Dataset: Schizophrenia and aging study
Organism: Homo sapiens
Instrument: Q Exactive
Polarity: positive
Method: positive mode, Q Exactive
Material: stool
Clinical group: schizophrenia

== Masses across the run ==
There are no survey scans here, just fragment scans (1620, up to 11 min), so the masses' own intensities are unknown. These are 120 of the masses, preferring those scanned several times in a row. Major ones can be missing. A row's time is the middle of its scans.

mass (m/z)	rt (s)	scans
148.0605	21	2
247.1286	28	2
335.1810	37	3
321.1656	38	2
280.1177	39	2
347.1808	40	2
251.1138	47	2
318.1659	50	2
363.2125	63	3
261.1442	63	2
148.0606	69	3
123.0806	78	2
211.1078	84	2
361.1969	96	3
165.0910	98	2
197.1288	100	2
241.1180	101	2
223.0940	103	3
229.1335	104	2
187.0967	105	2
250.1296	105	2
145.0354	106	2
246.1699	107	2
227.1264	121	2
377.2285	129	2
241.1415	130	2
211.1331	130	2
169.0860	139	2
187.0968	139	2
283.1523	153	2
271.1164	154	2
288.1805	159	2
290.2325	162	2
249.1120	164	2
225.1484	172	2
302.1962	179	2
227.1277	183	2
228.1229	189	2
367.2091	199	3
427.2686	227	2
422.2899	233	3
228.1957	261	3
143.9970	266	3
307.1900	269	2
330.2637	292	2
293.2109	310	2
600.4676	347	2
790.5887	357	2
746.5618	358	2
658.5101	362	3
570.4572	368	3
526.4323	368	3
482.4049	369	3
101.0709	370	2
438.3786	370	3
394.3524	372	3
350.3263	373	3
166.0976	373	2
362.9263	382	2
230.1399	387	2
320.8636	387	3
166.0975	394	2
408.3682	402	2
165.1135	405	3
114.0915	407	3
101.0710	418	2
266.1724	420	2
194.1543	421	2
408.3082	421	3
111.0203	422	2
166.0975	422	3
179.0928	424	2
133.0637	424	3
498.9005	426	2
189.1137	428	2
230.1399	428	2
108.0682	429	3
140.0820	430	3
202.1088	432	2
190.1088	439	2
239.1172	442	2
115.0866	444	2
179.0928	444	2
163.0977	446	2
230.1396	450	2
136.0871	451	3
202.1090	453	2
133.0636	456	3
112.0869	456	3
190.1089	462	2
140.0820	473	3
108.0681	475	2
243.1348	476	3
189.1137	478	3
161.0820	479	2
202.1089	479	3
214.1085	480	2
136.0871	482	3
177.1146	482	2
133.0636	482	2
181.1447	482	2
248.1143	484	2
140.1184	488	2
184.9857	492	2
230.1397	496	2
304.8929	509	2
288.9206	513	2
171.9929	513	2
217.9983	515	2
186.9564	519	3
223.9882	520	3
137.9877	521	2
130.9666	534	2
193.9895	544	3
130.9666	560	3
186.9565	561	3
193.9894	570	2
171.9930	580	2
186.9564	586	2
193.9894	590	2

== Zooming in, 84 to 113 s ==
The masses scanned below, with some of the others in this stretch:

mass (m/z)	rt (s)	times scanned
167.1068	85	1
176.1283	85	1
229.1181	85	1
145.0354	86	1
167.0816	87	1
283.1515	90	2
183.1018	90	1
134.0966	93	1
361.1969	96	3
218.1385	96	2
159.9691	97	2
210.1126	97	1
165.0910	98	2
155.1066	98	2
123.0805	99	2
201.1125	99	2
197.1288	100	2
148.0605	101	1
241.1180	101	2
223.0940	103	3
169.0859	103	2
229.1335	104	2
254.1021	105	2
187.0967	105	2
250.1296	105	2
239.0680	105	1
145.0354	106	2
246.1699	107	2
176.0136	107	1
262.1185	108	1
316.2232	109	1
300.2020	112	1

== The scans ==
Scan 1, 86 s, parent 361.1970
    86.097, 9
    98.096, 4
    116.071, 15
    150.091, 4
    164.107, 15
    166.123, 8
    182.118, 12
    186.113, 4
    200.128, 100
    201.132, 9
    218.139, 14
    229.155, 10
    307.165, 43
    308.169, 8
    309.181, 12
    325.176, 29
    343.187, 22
Likely formula C16H28N2O7 ([M+H]+, ion C16H29N2O7+). (p = 0.74).
Peak assignments: 343.187: C16H27N2O6+ (H2O lost) | 325.176: C16H25N2O5+ (2 H2O lost) | 307.165: C16H23N2O4+ (3 H2O lost) | 229.155: C11H21N2O3+ | 218.139: C10H20NO4+ | 200.128: C10H18NO3+ | 186.113: C9H16NO3+ | 182.118: C10H16NO2+ | 166.123: C10H16NO+ | 164.107: C10H14NO+ | 150.091: C9H12NO+ | 116.071: C5H10NO2+ | 98.096: C6H12N+ | 86.097: C5H12N+

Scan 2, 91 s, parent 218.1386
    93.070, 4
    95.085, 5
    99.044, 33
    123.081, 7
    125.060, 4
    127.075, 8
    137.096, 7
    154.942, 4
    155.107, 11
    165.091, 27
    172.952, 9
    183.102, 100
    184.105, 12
Likely formula C10H16O4 ([M+NH4]+, ion C10H20NO4+). (p = 0.98).
Structure candidates for C10H16O4 [M+NH4]+, most likely first: 6,9-dioxo-decanoic acid, CC(=O)CCC(=O)CCCCC(=O)O, p=18% | not listed, p=82%
Peak assignments: 183.102: C10H15O3+ (H2O + NH3 lost) | 165.091: C10H13O2+ (2 H2O + NH3 lost) | 155.107: C9H15O2+ (CH5NO2 lost) | 137.096: C9H13O+ | 127.075: C7H11O2+ (C3H9NO2 lost) | 125.060: C7H9O2+ | 123.081: C8H11O+ | 99.044: C5H7O2+ | 95.085: C7H11+ | 93.070: C7H9+

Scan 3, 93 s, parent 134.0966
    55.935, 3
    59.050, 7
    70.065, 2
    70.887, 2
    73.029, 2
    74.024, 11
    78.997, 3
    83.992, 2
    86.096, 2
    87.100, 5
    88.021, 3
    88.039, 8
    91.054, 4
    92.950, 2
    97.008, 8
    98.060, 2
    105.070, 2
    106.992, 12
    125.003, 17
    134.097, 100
Tentative composition C9H12N+. Possibly formed in the source.

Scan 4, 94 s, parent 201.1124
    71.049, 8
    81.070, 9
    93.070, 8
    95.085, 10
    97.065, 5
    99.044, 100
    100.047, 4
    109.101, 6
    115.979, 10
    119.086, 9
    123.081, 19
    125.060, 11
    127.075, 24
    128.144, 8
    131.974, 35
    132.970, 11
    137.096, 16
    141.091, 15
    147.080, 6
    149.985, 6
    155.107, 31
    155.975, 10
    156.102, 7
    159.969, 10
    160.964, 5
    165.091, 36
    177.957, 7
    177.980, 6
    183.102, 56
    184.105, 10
The ion is C10H17O4+. (p = 1.00).
Peak assignments: 183.102: C10H15O3+ (H2O lost) | 165.091: C10H13O2+ (2 H2O lost) | 155.107: C9H15O2+ (CH2O2 lost) | 147.080: C10H11O+ (3 H2O lost) | 141.091: C8H13O2+ (C2H4O2 lost) | 137.096: C9H13O+ (CH2O2 + H2O lost) | 127.075: C7H11O2+ (C3H6O2 lost) | 125.060: C7H9O2+ (C3H8O2 lost) | 123.081: C8H11O+ (C2H6O3 lost) | 119.086: C9H11+ | 109.101: C8H13+ (C2H4O4 lost) | 99.044: C5H7O2+ | 97.065: C6H9O+ | 95.085: C7H11+ | 93.070: C7H9+ | 81.070: C6H9+ | 71.049: C4H7O+

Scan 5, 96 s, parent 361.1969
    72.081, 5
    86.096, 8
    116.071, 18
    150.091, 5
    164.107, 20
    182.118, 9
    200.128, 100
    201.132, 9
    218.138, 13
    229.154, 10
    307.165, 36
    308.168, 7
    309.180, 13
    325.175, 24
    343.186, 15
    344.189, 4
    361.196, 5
Likely formula C16H28N2O7 ([M+H]+, ion C16H29N2O7+). (p = 0.77). Class: Carboxylic acids and derivatives.
Peak assignments: 361.196: precursor | 343.186: C16H27N2O6+ (H2O lost) | 325.175: C16H25N2O5+ (2 H2O lost) | 307.165: C16H23N2O4+ (3 H2O lost) | 229.154: C11H21N2O3+ | 218.138: C10H20NO4+ | 200.128: C10H18NO3+ | 182.118: C10H16NO2+ | 164.107: C10H14NO+ | 150.091: C9H12NO+ | 116.071: C5H10NO2+ | 86.096: C5H12N+ | 72.081: C4H10N+

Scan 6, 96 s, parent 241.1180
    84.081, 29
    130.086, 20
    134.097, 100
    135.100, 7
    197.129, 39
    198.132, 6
Likely formula C11H16N2O4 ([M+H]+, ion C11H17N2O4+). (p = 0.91).
Structure candidates for C11H16N2O4 [M+H]+, most likely first: NC(CCCCn1cccc1C(=O)O)C(=O)O (in silico), p=12% | not listed, p=88%
Peak assignments: 197.129: C10H17N2O2+ (CO2 lost) | 134.097: C9H12N+ | 130.086: C6H12NO2+ | 84.081: C5H10N+

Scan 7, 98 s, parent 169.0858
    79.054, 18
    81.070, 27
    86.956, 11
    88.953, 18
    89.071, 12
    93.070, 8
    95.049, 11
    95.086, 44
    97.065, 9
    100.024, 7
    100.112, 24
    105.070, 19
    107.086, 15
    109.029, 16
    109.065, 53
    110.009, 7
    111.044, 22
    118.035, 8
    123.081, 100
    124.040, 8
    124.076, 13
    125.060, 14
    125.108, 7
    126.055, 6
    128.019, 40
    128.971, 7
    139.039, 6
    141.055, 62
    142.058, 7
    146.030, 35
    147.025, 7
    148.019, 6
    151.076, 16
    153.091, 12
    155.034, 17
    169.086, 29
The ion is C9H13O3+. (p = 1.00).
Peak assignments: 169.086: precursor | 151.076: C9H11O2+ (H2O lost) | 141.055: C7H9O3+ (C2H4 lost) | 139.039: C7H7O3+ (C2H6 lost) | 125.060: C7H9O2+ (C2H4O lost) | 123.081: C8H11O+ (CH2O2 lost) | 111.044: C6H7O2+ (C3H6O lost) | 109.065: C7H9O+ (C2H4O2 lost) | 109.029: C6H5O2+ (C3H8O lost) | 107.086: C8H11+ (CH2O3 lost) | 105.070: C8H9+ (CH2O2 + H2O lost) | 97.065: C6H9O+ (C3H4O2 lost) | 95.086: C7H11+ (C2H2O3 lost) | 95.049: C6H7O+ (C3H6O2 lost) | 93.070: C7H9+ (C2H4O3 lost) | 81.070: C6H9+ (C3H4O3 lost) | 79.054: C6H7+ (C3H6O3 lost)

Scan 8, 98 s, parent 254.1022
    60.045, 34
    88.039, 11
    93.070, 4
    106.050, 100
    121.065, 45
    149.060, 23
Likely formula C12H15NO5 ([M+H]+, ion C12H16NO5+). (p = 0.96). Class: Carboxylic acids and derivatives.
Structure candidates for C12H15NO5 [M+H]+, most likely first: O=C(CCc1ccccc1O)NC(CO)C(=O)O, p=46% | O=C(CCc1ccccc1O)NCC(O)C(=O)O, p=4% | O=C(CCc1cccc(O)c1)NC(CO)C(=O)O (in silico), p=3% | not listed, p=47%
Peak assignments: 149.060: C9H9O2+ | 121.065: C8H9O+ | 106.050: C3H8NO3+ | 93.070: C7H9+ | 88.039: C3H6NO2+ | 60.045: C2H6NO+

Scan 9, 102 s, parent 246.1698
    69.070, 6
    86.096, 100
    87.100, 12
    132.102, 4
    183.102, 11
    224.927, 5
The ion is C12H24NO4+. (p = 0.99). Class: Carboxylic acids and derivatives.
Peak assignments: 183.102: C10H15O3+ | 132.102: C6H14NO2+ | 86.096: C5H12N+ | 69.070: C5H9+

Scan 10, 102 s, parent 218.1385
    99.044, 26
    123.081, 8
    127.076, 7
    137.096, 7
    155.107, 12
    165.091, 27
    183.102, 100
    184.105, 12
Likely formula C10H16O4 ([M+NH4]+, ion C10H20NO4+). (p = 0.99).
Structure candidates for C10H16O4 [M+NH4]+, most likely first: 6,9-dioxo-decanoic acid, CC(=O)CCC(=O)CCCCC(=O)O, p=18% | not listed, p=82%
Peak assignments: 183.102: C10H15O3+ (H2O + NH3 lost) | 165.091: C10H13O2+ (2 H2O + NH3 lost) | 155.107: C9H15O2+ (CH5NO2 lost) | 137.096: C9H13O+ | 127.076: C7H11O2+ (C3H9NO2 lost) | 123.081: C8H11O+ | 99.044: C5H7O2+

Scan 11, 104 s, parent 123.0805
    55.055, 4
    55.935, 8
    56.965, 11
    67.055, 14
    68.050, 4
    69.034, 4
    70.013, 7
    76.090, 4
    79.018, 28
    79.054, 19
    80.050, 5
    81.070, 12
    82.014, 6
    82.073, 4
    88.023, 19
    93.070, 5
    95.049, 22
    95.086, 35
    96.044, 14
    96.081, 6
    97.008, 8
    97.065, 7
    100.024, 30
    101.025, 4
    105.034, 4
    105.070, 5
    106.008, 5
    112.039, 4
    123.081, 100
The ion is C8H11O+. Possibly formed in the source. (p = 0.99).
Peak assignments: 123.081: precursor | 105.070: C8H9+ (H2O lost) | 97.065: C6H9O+ (C2H2 lost) | 95.086: C7H11+ (CO lost) | 95.049: C6H7O+ (C2H4 lost) | 93.070: C7H9+ (CH2O lost) | 81.070: C6H9+ (C2H2O lost) | 79.054: C6H7+ (C2H4O lost) | 79.018: C5H3O+ (C3H8 lost) | 69.034: C4H5O+ (C4H6 lost) | 67.055: C5H7+ (C3H4O lost) | 55.055: C4H7+ (C4H4O lost)

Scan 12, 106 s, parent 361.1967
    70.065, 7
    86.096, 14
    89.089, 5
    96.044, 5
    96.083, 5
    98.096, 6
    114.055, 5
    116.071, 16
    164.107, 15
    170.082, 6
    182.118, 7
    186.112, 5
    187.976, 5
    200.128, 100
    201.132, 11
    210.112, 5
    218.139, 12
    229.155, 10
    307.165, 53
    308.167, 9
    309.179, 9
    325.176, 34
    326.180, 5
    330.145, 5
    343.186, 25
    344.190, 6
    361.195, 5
Likely formula C16H28N2O7 ([M+H]+, ion C16H29N2O7+). (p = 0.76).
Peak assignments: 361.195: precursor | 343.186: C16H27N2O6+ (H2O lost) | 325.176: C16H25N2O5+ (2 H2O lost) | 307.165: C16H23N2O4+ (3 H2O lost) | 229.155: C11H21N2O3+ | 218.139: C10H20NO4+ | 210.112: C11H16NO3+ | 200.128: C10H18NO3+ | 186.112: C9H16NO3+ | 182.118: C10H16NO2+ | 170.082: C8H12NO3+ | 164.107: C10H14NO+ | 116.071: C5H10NO2+ | 114.055: C5H8NO2+ | 98.096: C6H12N+ | 96.044: C5H6NO+ | 86.096: C5H12N+ | 70.065: C4H8N+

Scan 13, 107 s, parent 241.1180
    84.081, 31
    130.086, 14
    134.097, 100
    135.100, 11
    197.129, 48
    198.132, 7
Likely formula C11H16N2O4 ([M+H]+, ion C11H17N2O4+). (p = 0.90).
Structure candidates for C11H16N2O4 [M+H]+, most likely first: NC(CCCCn1cccc1C(=O)O)C(=O)O (in silico), p=12% | not listed, p=88%
Peak assignments: 197.129: C10H17N2O2+ (CO2 lost) | 134.097: C9H12N+ | 130.086: C6H12NO2+ | 84.081: C5H10N+

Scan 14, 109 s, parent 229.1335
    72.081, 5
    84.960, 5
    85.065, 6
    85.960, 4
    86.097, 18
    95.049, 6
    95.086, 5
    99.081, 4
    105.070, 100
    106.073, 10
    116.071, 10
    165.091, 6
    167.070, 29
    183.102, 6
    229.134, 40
The ion is C14H17N2O+. (p = 0.99).
Peak assignments: 229.134: precursor | 105.070: C8H9+ | 99.081: C6H11O+ | 95.086: C7H11+ | 95.049: C6H7O+ | 86.097: C5H12N+ | 85.065: C5H9O+ | 72.081: C4H10N+

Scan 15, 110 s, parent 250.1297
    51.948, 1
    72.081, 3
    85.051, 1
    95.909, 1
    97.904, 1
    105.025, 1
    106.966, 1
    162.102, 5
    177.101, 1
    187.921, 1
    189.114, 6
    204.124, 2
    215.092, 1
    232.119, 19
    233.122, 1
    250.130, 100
Likely formula C11H15N5O2 ([M+H]+, ion C11H16N5O2+). (p = 0.71).
Peak assignments: 250.130: precursor | 232.119: C11H14N5O+ (H2O lost) | 204.124: C10H14N5+ (CH2O2 lost) | 189.114: C10H13N4+ (CH3NO2 lost) | 162.102: C9H12N3+ (C2H4N2O2 lost) | 72.081: C4H10N+

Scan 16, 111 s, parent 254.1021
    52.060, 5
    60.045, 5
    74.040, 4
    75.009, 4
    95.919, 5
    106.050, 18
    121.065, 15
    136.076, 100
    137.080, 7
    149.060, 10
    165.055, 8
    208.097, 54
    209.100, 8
[M+H]+ of C12H15NO5, probably N-Lactoyl-tyrosine (N-Lac-Tyr), CC(O)C(=O)NC(Cc1ccc(O)cc1)C(=O)O. (p = 0.86).
Structure candidates for C12H15NO5 [M+H]+, most likely first: N-Lactoyl-tyrosine (N-Lac-Tyr), CC(O)C(=O)NC(Cc1ccc(O)cc1)C(=O)O, p=86% | not listed, p=14%
Peak assignments: 208.097: C11H14NO3+ (CH2O2 lost) | 165.055: C9H9O3+ (*C(Cc1ccc(O)cc1)C(=O)O) | 149.060: C9H9O2+ | 136.076: C8H10NO+ tyrosine immonium | 121.065: C8H9O+ | 106.050: C3H8NO3+ | 75.009: C2H3O3+ | 60.045: C2H6NO+

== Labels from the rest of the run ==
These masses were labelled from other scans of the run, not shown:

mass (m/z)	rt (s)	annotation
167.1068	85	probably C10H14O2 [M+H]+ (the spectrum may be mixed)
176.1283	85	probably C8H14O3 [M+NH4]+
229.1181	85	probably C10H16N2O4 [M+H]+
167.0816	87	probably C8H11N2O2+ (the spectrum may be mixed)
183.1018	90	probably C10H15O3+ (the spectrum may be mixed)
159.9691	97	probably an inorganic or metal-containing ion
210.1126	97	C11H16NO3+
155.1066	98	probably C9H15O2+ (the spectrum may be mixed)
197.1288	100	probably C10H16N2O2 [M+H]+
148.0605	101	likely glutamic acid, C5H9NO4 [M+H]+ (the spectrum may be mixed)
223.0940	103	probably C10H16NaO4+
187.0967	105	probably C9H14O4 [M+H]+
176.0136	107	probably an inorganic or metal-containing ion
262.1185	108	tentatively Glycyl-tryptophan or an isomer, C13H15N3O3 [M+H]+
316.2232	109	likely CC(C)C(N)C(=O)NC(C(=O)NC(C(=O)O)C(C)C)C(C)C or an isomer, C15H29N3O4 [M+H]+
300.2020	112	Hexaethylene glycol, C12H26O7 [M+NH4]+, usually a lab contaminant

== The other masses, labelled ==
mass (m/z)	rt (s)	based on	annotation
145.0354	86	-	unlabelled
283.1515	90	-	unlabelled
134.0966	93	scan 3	tentatively C9H12N+
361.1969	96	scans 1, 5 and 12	probably C16H28N2O7 [M+H]+
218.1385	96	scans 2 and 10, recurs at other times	probably C10H16O4 [M+NH4]+ (perhaps background, or a peak's tail)
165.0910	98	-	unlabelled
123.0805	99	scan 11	C8H11O+
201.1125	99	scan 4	C10H17O4+
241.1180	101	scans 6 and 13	probably C11H16N2O4 [M+H]+
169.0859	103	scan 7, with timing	probably [M+H-H2O]+ of the molecule that gives 187.0967 (C9H14O4)
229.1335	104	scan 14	C14H17N2O+
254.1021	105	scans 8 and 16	likely N-Lactoyl-tyrosine (N-Lac-Tyr), C12H15NO5 [M+H]+
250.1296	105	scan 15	probably C11H15N5O2 [M+H]+
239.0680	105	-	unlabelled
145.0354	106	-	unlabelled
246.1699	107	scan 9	C12H24NO4+

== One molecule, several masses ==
- At 105 s, 2 masses probably come from one molecule, C9H14O4: 187.0967 [M+H]+ and 169.0859 [M+H-H2O]+.